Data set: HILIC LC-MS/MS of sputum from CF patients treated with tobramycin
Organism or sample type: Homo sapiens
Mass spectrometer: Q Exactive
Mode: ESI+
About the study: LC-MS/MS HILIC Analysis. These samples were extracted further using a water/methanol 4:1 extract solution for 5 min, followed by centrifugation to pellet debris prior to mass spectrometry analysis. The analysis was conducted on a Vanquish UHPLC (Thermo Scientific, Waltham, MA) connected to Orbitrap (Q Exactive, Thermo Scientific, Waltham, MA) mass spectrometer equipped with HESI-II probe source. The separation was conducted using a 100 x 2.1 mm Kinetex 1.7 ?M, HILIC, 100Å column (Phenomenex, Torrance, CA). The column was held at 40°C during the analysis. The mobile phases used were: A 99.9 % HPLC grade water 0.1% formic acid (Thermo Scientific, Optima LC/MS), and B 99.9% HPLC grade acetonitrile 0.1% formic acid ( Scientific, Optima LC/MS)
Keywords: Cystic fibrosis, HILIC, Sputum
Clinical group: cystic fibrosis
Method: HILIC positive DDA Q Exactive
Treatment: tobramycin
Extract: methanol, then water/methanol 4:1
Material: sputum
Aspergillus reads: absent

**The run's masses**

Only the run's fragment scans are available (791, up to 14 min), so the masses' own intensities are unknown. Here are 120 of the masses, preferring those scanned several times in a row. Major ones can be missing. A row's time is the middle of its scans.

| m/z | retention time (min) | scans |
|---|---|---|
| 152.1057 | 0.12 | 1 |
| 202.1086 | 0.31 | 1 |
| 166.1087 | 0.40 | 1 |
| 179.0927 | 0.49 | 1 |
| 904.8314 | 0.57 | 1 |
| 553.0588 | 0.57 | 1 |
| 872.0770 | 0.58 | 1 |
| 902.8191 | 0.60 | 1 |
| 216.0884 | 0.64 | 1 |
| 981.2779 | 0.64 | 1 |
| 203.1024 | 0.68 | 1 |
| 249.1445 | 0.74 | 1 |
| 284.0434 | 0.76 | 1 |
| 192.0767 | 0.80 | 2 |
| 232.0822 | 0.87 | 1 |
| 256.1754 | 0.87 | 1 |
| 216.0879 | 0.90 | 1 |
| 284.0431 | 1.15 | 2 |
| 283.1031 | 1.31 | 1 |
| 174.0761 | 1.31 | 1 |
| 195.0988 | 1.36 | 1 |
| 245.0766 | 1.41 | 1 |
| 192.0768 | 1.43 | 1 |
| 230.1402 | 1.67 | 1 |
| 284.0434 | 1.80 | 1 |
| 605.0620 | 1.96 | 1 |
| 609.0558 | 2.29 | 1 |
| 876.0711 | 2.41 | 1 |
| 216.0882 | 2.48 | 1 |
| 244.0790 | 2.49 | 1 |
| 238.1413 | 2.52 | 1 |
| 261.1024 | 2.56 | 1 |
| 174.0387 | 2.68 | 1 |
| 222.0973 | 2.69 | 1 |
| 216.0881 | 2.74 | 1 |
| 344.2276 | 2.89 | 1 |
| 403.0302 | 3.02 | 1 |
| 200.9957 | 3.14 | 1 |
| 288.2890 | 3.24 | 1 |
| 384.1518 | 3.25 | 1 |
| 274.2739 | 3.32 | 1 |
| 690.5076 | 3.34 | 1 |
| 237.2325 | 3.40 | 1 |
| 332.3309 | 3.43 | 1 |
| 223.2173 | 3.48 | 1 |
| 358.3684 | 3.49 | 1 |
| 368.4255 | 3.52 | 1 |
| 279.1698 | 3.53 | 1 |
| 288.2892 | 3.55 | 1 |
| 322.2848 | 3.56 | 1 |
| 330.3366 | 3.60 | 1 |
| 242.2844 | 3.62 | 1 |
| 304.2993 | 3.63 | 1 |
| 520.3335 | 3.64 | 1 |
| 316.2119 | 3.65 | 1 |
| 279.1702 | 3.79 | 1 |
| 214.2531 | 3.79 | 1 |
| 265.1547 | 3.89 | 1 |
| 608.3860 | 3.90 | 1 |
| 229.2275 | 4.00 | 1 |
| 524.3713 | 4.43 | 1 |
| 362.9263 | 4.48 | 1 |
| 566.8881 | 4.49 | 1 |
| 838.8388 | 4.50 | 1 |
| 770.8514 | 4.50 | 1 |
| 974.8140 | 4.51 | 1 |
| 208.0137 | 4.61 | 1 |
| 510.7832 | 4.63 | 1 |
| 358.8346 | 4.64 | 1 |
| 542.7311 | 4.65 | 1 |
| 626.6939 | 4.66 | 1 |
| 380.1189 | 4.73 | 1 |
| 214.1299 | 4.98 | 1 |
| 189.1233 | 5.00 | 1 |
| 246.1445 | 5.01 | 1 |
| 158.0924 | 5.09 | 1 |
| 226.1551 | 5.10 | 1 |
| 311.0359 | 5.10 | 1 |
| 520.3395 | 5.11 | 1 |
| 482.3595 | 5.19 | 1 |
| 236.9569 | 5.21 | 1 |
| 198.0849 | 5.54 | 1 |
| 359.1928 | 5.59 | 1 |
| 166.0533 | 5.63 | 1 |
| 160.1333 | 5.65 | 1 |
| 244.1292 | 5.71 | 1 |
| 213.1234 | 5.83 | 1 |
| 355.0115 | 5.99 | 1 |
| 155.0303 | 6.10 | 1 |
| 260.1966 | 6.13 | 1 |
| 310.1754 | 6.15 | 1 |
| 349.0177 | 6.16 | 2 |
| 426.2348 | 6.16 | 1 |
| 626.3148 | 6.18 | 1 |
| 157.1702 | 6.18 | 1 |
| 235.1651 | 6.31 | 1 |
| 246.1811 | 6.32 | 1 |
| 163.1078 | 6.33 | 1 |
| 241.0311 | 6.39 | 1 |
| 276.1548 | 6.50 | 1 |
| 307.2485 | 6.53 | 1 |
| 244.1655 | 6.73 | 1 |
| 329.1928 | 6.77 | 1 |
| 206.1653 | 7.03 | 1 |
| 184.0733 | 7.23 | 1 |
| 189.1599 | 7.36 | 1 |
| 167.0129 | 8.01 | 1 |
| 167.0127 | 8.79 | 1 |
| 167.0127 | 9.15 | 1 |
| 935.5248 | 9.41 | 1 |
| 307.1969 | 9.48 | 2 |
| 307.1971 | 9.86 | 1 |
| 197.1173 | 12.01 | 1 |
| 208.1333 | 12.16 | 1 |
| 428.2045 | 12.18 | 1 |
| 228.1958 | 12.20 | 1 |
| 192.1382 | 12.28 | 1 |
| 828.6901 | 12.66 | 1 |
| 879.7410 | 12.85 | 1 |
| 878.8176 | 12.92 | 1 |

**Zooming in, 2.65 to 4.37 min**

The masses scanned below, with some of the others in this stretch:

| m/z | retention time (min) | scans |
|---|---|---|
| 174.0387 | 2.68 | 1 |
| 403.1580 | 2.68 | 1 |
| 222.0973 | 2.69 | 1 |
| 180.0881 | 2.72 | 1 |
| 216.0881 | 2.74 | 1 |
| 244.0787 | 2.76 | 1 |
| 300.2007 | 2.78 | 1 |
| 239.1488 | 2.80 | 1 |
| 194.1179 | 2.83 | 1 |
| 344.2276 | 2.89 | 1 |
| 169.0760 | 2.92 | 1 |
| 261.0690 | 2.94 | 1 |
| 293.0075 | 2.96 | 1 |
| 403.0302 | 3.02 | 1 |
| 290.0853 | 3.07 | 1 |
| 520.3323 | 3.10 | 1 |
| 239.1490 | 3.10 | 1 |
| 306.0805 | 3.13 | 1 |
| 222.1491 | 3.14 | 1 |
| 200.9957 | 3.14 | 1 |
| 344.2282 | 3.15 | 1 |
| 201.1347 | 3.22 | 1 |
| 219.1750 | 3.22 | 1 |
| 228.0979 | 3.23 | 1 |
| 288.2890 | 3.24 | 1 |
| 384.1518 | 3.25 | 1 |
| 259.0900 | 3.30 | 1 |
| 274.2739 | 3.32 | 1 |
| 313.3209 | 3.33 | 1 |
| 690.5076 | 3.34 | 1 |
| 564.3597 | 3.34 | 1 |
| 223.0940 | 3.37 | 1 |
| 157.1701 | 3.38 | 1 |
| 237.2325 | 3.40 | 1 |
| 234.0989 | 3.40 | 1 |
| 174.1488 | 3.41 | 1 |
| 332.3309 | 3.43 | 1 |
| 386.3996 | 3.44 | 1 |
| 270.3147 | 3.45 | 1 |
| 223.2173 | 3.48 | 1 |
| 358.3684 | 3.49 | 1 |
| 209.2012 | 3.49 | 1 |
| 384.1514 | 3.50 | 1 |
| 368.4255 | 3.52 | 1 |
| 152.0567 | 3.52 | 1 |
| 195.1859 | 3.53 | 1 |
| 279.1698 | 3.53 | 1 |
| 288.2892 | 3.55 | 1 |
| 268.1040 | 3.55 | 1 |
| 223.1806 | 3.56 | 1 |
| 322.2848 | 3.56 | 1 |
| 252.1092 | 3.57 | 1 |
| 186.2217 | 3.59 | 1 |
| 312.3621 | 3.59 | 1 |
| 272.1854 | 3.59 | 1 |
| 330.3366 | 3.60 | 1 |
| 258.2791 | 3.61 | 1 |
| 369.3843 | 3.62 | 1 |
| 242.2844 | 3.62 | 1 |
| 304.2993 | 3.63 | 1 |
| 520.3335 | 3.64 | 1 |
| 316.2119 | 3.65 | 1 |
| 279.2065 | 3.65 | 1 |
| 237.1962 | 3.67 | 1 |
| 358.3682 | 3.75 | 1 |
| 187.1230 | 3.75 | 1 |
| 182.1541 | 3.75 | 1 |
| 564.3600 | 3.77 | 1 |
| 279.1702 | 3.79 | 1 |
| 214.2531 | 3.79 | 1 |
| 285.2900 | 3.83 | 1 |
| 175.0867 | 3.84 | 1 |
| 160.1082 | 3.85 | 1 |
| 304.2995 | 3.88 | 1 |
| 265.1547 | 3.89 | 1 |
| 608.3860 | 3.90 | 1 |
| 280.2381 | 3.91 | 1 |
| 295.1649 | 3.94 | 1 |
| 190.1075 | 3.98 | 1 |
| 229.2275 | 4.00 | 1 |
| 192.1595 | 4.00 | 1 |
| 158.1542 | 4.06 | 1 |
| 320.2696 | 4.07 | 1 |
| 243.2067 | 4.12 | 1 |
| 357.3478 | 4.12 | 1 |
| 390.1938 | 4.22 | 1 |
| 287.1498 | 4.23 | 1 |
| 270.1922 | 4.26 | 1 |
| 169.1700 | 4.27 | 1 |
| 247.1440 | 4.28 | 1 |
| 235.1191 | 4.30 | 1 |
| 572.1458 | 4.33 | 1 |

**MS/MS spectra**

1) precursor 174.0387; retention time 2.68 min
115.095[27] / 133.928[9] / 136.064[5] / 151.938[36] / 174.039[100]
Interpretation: Reads as inorganic or metal-containing ion. This scan alone may not settle the call.

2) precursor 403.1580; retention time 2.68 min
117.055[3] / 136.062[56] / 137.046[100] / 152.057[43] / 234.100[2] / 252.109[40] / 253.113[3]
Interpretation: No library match. Candidate ion formulas, none certain: C14H23N6O8+ 0.09. By mass alone: 137.046 C5H5N4O+, 136.062 C5H6N5+.

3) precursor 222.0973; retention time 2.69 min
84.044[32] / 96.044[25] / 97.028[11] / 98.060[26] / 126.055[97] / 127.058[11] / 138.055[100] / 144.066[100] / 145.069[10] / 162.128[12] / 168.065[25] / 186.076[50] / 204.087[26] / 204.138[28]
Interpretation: N-acetylglucosamine, C8H15NO6, [M+H]+, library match (level 2). SMILES CC(=O)NC1C(O)OC(CO)C(O)C1O The spectrum does not separate it from N-Acetyl-D-Mannosamine (CC(O)=NC(C=O)C(O)C(O)C(O)CO).
Fragment ions: 84.044 C4H6NO+ | 96.044 C5H6NO+ | 97.028 C5H5O2+ | 98.060 C5H8NO+ | 126.055 C6H8NO2+ | 138.055 C7H8NO2+ | 144.066 C6H10NO3+ loss of C2H6O3 | 168.065 C8H10NO3+ loss of 3 H2O | 186.076 C8H12NO4+ loss of 2 H2O | 204.087 C8H14NO5+ loss of H2O

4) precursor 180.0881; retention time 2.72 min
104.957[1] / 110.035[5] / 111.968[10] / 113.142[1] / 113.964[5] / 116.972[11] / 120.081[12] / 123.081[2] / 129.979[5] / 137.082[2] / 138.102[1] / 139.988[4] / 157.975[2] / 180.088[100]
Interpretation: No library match. No confident formula. Losses from the precursor: HNCO to 137.082. By mass alone: 123.081 C8H11O+, 120.081 C8H10N+, 110.035 C4H4N3O+.

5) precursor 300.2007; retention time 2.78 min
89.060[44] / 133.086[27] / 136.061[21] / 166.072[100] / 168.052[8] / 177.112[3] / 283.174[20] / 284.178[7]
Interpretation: Composition C12H30NO7+; not identified further.
Fragment ions: 89.060 C4H9O2+ | 133.086 C6H13O3+ | 283.174 C12H27O7+ loss of NH3

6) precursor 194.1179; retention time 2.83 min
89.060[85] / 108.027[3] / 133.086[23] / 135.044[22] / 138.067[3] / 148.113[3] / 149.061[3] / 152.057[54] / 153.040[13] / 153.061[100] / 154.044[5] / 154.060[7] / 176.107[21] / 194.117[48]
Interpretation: Composition C11H16NO2+; not identified further. Much of the strong signal is not assigned to this ion.

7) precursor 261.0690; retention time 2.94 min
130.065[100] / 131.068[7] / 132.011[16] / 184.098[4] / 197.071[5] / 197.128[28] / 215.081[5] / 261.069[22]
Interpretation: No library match. Candidate ion formulas, none certain: C13H13N2O2S+ 0.86. Assuming C13H13N2O2S+: assigned product ions: 215.081 C12H11N2O2+, 197.071 C12H9N2O+, 132.011 C4H6NO2S+, 130.065 C9H8N+.

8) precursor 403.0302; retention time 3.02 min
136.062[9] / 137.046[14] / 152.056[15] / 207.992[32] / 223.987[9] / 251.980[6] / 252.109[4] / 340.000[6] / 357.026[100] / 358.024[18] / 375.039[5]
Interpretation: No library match. No confident formula. Losses from the precursor: CH2O2 to 357.026. By mass alone: 136.062 C5H6N5+.

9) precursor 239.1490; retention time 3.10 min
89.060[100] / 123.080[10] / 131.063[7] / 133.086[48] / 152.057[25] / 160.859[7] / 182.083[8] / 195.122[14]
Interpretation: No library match. Candidate ion formulas, none certain: C10H23O6+ 0.69. The first would be C10H22O6 as [M+H]+. Assuming C10H23O6+: assigned ions: 195.122 C8H19O5+, 133.086 C6H13O3+, 123.080 C8H11O+, 89.060 C4H9O2+.

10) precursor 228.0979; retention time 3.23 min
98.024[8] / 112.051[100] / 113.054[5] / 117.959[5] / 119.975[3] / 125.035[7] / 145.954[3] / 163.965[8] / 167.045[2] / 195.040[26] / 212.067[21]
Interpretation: Ion C9H14N3O4+, likely [M+H]+ of C9H13N3O4; structure open.
Fragment ions: 98.024 C4H4NO2+ | 112.051 C4H6N3O+ | 125.035 C5H5N2O2+ | 212.067 C8H10N3O4+ loss of CH4
Candidates for C9H13N3O4 [M+H]+, with the chance of each: Deoxycytidine, N=c1ccn(C2CC(O)C(CO)O2)c(O)n1, p=0.49 | CC1OC(n2ccc(N)nc2=O)C(O)C1O, p=0.06 | Pentopyranine-C, N=c1ccn(C2OCC(O)CC2O)c(O)n1, p=0.04 | none of these, p=0.41

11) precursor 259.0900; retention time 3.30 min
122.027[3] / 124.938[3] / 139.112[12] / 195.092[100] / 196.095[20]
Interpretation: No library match. Candidate ion formulas, none certain: C14H15N2OS+ 0.90. The first would be C14H14N2OS as [M+H]+.

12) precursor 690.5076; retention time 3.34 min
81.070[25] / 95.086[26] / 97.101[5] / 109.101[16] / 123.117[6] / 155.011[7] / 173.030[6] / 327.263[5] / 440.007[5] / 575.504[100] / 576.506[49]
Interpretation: Composition C37H73NO8P+; not identified further.
Fragment ions: 81.070 C6H9+ | 95.086 C7H11+ | 97.101 C7H13+ | 109.101 C8H13+ | 123.117 C9H15+ | 155.011 C3H8O5P+

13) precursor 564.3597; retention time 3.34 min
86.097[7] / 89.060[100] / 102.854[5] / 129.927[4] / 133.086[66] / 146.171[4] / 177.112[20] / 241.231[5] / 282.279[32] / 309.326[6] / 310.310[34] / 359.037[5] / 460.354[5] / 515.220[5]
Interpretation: Best ion formula, uncertain: C24H54NO13+. Class: Organooxygen compounds.
Fragment ions: 89.060 C4H9O2+ | 133.086 C6H13O3+ | 177.112 C8H17O4+ | 282.279 C18H36NO+ | 310.310 C20H40NO+

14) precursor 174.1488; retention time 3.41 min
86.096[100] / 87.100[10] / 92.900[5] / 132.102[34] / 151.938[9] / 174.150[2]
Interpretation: Ion C9H20NO2+, likely [M+H]+ of C9H19NO2; structure open.
Fragment ions: 86.096 C5H12N+ loss of C4H8O2 | 132.102 C6H14NO2+ loss of C3H6 | 174.150 precursor

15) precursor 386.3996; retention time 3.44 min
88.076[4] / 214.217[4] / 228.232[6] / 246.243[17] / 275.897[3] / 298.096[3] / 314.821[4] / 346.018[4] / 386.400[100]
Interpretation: Composition C24H52NO2+; not identified further.
Fragment ions: 88.076 C4H10NO+ | 214.217 C13H28NO+ | 228.232 C14H30NO+ | 246.243 C14H32NO2+ | 386.400 precursor

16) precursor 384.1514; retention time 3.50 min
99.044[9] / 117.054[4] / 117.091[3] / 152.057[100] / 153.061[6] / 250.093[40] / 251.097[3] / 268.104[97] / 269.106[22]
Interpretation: Ion C15H22N5O7+, likely [M+H]+ of C15H21N5O7; structure open.
Fragment ions: 99.044 C5H7O2+ | 117.054 C5H9O3+ | 152.057 C5H6N5O+ | 268.104 C10H14N5O4+

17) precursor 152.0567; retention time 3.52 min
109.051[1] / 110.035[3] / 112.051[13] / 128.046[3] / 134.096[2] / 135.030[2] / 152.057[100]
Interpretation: Composition C5H6N5O+; not identified further.
Fragment ions: 109.051 C4H5N4+ loss of HNCO | 110.035 C4H4N3O+ loss of CH2N2 | 112.051 C4H6N3O+ loss of CN2 | 135.030 C5H3N4O+ loss of NH3 | 152.057 precursor

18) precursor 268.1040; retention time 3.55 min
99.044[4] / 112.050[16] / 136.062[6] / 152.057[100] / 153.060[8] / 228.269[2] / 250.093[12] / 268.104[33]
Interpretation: Composition C10H14N5O4+; not identified further.
Fragment ions: 112.050 C4H6N3O+ | 136.062 C5H6N5+ | 152.057 C5H6N5O+ | 250.093 C10H12N5O3+ loss of H2O | 268.104 precursor

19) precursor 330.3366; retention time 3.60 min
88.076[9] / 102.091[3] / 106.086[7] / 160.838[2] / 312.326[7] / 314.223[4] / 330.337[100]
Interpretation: Composition C20H44NO2+; not identified further.
Fragment ions: 312.326 C20H42NO+ loss of H2O | 330.337 precursor

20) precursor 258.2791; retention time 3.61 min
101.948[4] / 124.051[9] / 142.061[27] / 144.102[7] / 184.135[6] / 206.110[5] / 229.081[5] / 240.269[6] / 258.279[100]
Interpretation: Best ion formula, uncertain: C16H36NO+.

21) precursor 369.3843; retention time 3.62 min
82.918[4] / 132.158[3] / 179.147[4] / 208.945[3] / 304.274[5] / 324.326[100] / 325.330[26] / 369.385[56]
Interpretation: Ion C23H49N2O+, likely [M+H]+ of C23H48N2O; structure open.
Fragment ions: 324.326 C21H42NO+ loss of C2H7N | 369.385 precursor
Candidates for C23H48N2O [M+H]+, with the chance of each: Stearamidopropyl dimethylamine, CCCCCCCCCCCCCCCCCC(=O)NCCCN(C)C, p=0.46 | N-[3-(dimethylamino)propyl]-16-methylheptadecanamide, CC(C)CCCCCCCCCCCCCCC(=O)NCCCN(C)C, p=0.14 | N-[1-(dimethylamino)propan-2-yl]octadecanamide, CCCCCCCCCCCCCCCCCC(=O)NC(C)CN(C)C, p=0.04 | none of these, p=0.36

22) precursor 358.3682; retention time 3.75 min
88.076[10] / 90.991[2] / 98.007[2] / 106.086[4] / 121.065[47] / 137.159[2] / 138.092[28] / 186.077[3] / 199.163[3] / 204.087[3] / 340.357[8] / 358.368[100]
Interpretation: Composition C22H48NO2+; not identified further.

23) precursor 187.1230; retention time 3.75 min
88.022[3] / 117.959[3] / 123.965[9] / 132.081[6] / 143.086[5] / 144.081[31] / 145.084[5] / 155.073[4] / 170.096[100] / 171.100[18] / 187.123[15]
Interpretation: Ion C12H15N2+, likely [M+H]+ of C12H14N2; structure open.
Fragment ions: 132.081 C9H10N+ loss of C3H5N | 143.086 C11H11+ loss of CH4N2 | 144.081 C10H10N+ loss of C2H5N | 170.096 C12H12N+ loss of NH3 | 187.123 precursor

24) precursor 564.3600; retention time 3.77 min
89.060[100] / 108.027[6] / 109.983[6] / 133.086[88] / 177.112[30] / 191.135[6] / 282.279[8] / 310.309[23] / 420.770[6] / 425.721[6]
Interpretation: Composition C24H54NO13+; not identified further.
Fragment ions: 89.060 C4H9O2+ | 133.086 C6H13O3+ | 177.112 C8H17O4+ | 282.279 C18H36NO+ | 310.309 C20H40NO+

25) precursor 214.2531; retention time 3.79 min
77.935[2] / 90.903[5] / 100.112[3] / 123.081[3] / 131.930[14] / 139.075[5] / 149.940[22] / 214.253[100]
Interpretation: Best ion formula, uncertain: C14H32N+.

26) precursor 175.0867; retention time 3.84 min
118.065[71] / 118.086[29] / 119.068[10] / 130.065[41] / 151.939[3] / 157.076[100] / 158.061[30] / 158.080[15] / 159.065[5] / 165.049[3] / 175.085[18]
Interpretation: Ion C10H11N2O+, likely [M+H]+ of C10H10N2O; structure open.
Fragment ions: 118.065 C8H8N+ loss of C2H3NO | 130.065 C9H8N+ loss of CH3NO | 157.076 C10H9N2+ loss of H2O | 158.061 C10H8NO+ loss of NH3 | 175.085 precursor
Candidates for C10H10N2O [M+H]+, with the chance of each: 2-amino-1-(1H-indol-3-yl)ethanone, NCC(=O)c1c[nH]c2ccccc12, p=0.33 | none of these, p=0.67

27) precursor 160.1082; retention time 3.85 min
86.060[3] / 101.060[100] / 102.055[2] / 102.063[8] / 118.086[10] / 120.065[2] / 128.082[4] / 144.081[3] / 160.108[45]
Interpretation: Ion C6H14N3O2+, likely [M+H]+ of C6H13N3O2; structure open. Class: Carboxylic acids and derivatives.
Fragment ions: 101.060 C5H9O2+ loss of CH5N3 | 118.086 C5H12NO2+ loss of CH2N2 | 160.108 precursor
Candidates for C6H13N3O2 [M+H]+, with the chance of each: Guanidinobutyric acid methyl ester, COC(=O)CCCNC(=N)N, p=0.36 | delta-guanidinovaleric acid, N=C(N)NCCCCC(=O)O, p=0.07 | none of these, p=0.57

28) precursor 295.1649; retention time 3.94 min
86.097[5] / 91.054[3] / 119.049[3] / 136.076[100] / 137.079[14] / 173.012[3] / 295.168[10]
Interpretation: H-Tyr-Leu-OH, CC(C)CC(NC(=O)C(N)Cc1ccc(O)cc1)C(=O)O or a close isomer (C15H22N2O4, [M+H]+).
Fragment ions: 86.097 C5H12N+ | 136.076 C8H10NO+ | 295.168 precursor
Candidates for C15H22N2O4 [M+H]+, with the chance of each: H-Tyr-Leu-OH, CC(C)CC(NC(=O)C(N)Cc1ccc(O)cc1)C(=O)O, p=0.40 | H-Tyr-Ile-OH, CCC(C)C(NC(=O)C(N)Cc1ccc(O)cc1)C(=O)O, p=0.09 | none of these, p=0.51

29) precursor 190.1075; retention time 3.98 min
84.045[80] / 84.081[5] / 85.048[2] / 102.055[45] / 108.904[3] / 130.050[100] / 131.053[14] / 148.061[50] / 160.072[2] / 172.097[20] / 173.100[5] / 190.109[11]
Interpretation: Composition C8H16NO4+; not identified further.
Fragment ions: 84.045 C4H6NO+ | 84.081 C5H10N+ | 102.055 C4H8NO2+ loss of C4H8O2 | 130.050 C5H8NO3+ loss of C3H8O | 148.061 C5H10NO4+ loss of C3H6 | 172.097 C8H14NO3+ loss of H2O | 190.109 precursor

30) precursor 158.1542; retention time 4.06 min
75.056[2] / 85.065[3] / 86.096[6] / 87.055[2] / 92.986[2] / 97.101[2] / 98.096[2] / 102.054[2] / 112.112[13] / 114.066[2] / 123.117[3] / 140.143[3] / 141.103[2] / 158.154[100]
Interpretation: Ion C9H20NO+, likely [M+H]+ of C9H19NO; structure open.
Fragment ions: 85.065 C5H9O+ loss of C4H11N | 86.096 C5H12N+ loss of C4H8O | 97.101 C7H13+ loss of C2H7NO | 98.096 C6H12N+ loss of C3H8O | 112.112 C7H14N+ loss of C2H6O | 123.117 C9H15+ loss of H2O + NH3 | 140.143 C9H18N+ loss of H2O | 158.154 precursor
Candidates for C9H19NO [M+H]+, with the chance of each: 2,2,6,6-Tetramethyl-4-piperidinol, CC1(C)CC(O)CC(C)(C)N1, p=0.17 | none of these, p=0.83

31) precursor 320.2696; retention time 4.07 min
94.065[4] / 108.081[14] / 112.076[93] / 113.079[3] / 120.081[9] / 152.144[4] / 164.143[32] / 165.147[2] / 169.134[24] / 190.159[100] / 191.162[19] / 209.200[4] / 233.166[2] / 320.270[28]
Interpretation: C19H34N3O+ fits the precursor's mass; [M+H]+ of C19H33N3O. Structure not assigned.
Fragment ions: 108.081 C7H10N+ | 112.076 C6H10NO+ | 120.081 C8H10N+ | 164.143 C11H18N+ | 169.134 C9H17N2O+ | 190.159 C13H20N+ | 320.270 precursor

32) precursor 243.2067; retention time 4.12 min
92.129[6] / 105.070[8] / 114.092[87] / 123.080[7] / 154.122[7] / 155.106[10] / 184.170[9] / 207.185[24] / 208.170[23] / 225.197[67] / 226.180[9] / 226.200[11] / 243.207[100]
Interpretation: Ion C13H27N2O2+, likely [M+H]+ of C13H26N2O2; structure open.
Fragment ions: 105.070 C8H9+ | 114.092 C6H12NO+ | 123.080 C8H11O+ | 154.122 C9H16NO+ loss of C4H11NO | 155.106 C9H15O2+ loss of C4H12N2 | 184.170 C11H22NO+ loss of C2H5NO | 207.185 C13H23N2+ loss of 2 H2O | 208.170 C13H22NO+ loss of H2O + NH3 | 225.197 C13H25N2O+ loss of H2O | 226.180 C13H24NO2+ loss of NH3 | 243.207 precursor
Candidates for C13H26N2O2 [M+H]+, with the chance of each: 6-amino-N-(6-oxoheptyl)hexanamide, CC(=O)CCCCCNC(=O)CCCCCN, p=0.10 | CCCCCCC(=O)NCCCCNC(C)=O (in silico), p=0.04 | none of these, p=0.86

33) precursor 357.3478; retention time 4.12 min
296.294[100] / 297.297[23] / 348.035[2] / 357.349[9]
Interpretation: Composition C21H45N2O2+; not identified further.
Fragment ions: 296.294 C19H38NO+ loss of C2H7NO | 357.349 precursor

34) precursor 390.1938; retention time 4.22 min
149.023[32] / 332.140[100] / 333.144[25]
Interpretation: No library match. Candidate ion formulas, none certain: C21H29ClN3O2+ 0.29.

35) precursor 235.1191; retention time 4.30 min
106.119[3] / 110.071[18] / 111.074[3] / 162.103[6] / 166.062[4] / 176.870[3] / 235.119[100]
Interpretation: [M+H]+ of C11H14N4O2, probably Cyclo(his-pro), O=C1C(Cc2cnc[nH]2)N=C(O)C2CCCN12.
Fragment ions: 110.071 C5H8N3+ histidine immonium | 162.103 C9H12N3+ loss of C2H3NO2 | 166.062 C7H8N3O2+ loss of C4H7N | 235.119 precursor
Candidates for C11H14N4O2 [M+H]+, with the chance of each: Cyclo(his-pro), O=C1C(Cc2cnc[nH]2)N=C(O)C2CCCN12, p=0.81 | none of these, p=0.19

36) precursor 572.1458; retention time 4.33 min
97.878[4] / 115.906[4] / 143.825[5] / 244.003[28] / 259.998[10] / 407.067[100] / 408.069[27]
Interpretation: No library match. Candidate ion formulas, none certain: C28H27N3NaO7S+ 0.25.

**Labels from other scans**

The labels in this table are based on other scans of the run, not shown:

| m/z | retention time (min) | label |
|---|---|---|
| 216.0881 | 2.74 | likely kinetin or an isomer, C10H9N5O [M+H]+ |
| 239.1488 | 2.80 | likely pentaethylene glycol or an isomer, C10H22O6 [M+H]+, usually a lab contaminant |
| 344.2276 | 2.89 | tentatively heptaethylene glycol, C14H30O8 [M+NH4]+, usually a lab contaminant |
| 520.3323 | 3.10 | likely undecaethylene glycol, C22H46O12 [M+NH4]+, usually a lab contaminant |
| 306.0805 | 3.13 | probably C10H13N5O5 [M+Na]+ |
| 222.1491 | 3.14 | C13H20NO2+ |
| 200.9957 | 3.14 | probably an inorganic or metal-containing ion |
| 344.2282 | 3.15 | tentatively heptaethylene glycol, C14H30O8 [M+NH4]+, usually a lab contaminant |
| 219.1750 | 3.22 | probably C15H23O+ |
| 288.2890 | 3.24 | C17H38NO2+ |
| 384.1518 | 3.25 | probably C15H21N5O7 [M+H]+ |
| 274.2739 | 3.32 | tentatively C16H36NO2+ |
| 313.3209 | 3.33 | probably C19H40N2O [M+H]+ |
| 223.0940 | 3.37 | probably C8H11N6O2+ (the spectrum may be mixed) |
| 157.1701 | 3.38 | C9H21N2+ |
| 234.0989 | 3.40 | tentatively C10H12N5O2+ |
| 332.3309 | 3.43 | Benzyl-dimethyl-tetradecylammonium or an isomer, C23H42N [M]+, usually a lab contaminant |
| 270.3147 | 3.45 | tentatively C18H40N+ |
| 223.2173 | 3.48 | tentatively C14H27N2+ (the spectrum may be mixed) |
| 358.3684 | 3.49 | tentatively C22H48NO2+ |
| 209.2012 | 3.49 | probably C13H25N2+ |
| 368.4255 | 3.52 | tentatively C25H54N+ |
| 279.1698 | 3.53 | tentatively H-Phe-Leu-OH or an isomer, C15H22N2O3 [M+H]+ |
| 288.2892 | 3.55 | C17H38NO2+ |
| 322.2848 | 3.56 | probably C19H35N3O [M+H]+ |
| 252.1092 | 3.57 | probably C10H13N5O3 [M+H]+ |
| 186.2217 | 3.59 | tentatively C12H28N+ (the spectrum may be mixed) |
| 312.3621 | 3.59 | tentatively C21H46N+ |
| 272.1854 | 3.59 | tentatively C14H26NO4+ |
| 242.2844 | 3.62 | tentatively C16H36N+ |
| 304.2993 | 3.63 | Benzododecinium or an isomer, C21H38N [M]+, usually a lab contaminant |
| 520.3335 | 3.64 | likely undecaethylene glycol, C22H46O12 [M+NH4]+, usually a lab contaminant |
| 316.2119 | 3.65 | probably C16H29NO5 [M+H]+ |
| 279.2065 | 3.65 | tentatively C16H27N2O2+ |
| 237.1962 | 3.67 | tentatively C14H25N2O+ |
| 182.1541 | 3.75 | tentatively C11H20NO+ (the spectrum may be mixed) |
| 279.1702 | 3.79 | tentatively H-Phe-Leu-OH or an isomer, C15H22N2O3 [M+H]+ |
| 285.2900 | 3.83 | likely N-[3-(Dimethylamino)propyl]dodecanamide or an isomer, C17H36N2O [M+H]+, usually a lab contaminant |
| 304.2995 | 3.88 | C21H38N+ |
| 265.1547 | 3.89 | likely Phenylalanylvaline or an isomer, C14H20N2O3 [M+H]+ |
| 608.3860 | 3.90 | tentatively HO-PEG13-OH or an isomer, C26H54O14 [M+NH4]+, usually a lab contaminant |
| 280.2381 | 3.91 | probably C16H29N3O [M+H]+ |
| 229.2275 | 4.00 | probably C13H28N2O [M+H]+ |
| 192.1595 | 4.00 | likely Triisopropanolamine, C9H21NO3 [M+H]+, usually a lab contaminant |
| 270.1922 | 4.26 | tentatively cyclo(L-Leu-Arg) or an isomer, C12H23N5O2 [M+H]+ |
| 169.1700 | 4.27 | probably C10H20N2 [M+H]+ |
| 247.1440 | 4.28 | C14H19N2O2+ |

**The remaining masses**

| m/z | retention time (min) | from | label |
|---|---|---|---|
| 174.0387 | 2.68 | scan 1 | probably an inorganic or metal-containing ion |
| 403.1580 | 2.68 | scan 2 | unknown |
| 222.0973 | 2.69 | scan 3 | putatively N-acetylglucosamine or an isomer, C8H15NO6 [M+H]+ |
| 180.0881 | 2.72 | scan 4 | unknown |
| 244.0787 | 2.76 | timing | probably [M+Na]+ of the molecule that gives 222.0973 (putatively N-acetylglucosamine or an isomer) |
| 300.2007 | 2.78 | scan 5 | C12H30NO7+ |
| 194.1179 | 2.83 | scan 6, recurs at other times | probably C11H16NO2+ (the spectrum may be mixed) (perhaps background, or a peak's tail) |
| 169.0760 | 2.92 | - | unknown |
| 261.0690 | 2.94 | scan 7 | unknown |
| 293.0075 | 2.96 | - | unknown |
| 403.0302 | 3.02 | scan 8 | unknown |
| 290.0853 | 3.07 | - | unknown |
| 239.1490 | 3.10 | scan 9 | unknown |
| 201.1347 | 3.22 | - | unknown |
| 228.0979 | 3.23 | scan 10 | probably C9H13N3O4 [M+H]+ |
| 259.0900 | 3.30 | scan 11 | unknown |
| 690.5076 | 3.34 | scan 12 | C37H73NO8P+ |
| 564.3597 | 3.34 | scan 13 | tentatively C24H54NO13+ |
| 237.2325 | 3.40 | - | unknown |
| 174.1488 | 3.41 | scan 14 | probably C9H19NO2 [M+H]+ |
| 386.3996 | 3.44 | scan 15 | C24H52NO2+ |
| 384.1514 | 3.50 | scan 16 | probably C15H21N5O7 [M+H]+ |
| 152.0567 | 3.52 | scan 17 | C5H6N5O+ |
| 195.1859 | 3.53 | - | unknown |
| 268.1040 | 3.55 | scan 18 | C10H14N5O4+ |
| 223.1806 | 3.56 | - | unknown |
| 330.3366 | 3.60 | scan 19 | C20H44NO2+ |
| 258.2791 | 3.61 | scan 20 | tentatively C16H36NO+ |
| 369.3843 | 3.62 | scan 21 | probably C23H48N2O [M+H]+ |
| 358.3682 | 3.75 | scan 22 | probably C22H48NO2+ |
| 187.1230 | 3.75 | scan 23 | probably C12H14N2 [M+H]+ |
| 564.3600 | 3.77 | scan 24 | C24H54NO13+ |
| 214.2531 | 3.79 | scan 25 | tentatively C14H32N+ |
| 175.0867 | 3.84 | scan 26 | probably C10H10N2O [M+H]+ |
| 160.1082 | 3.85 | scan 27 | probably C6H13N3O2 [M+H]+ |
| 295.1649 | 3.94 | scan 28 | H-Tyr-Leu-OH or an isomer, C15H22N2O4 [M+H]+ |
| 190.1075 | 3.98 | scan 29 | C8H16NO4+ |
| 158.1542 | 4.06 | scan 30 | probably C9H19NO [M+H]+ |
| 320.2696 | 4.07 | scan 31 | probably C19H33N3O [M+H]+ |
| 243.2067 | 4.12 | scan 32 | probably C13H26N2O2 [M+H]+ |
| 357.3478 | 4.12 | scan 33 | C21H45N2O2+ |
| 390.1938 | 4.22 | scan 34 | unknown |
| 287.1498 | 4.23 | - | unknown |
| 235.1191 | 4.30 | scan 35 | likely Cyclo(his-pro), C11H14N4O2 [M+H]+ |
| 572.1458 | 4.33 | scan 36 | unknown |

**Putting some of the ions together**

- At 2.69 min, 2 masses probably come from one molecule, putatively N-acetylglucosamine or an isomer (C8H15NO6): 222.0973 [M+H]+ and 244.0787 [M+Na]+.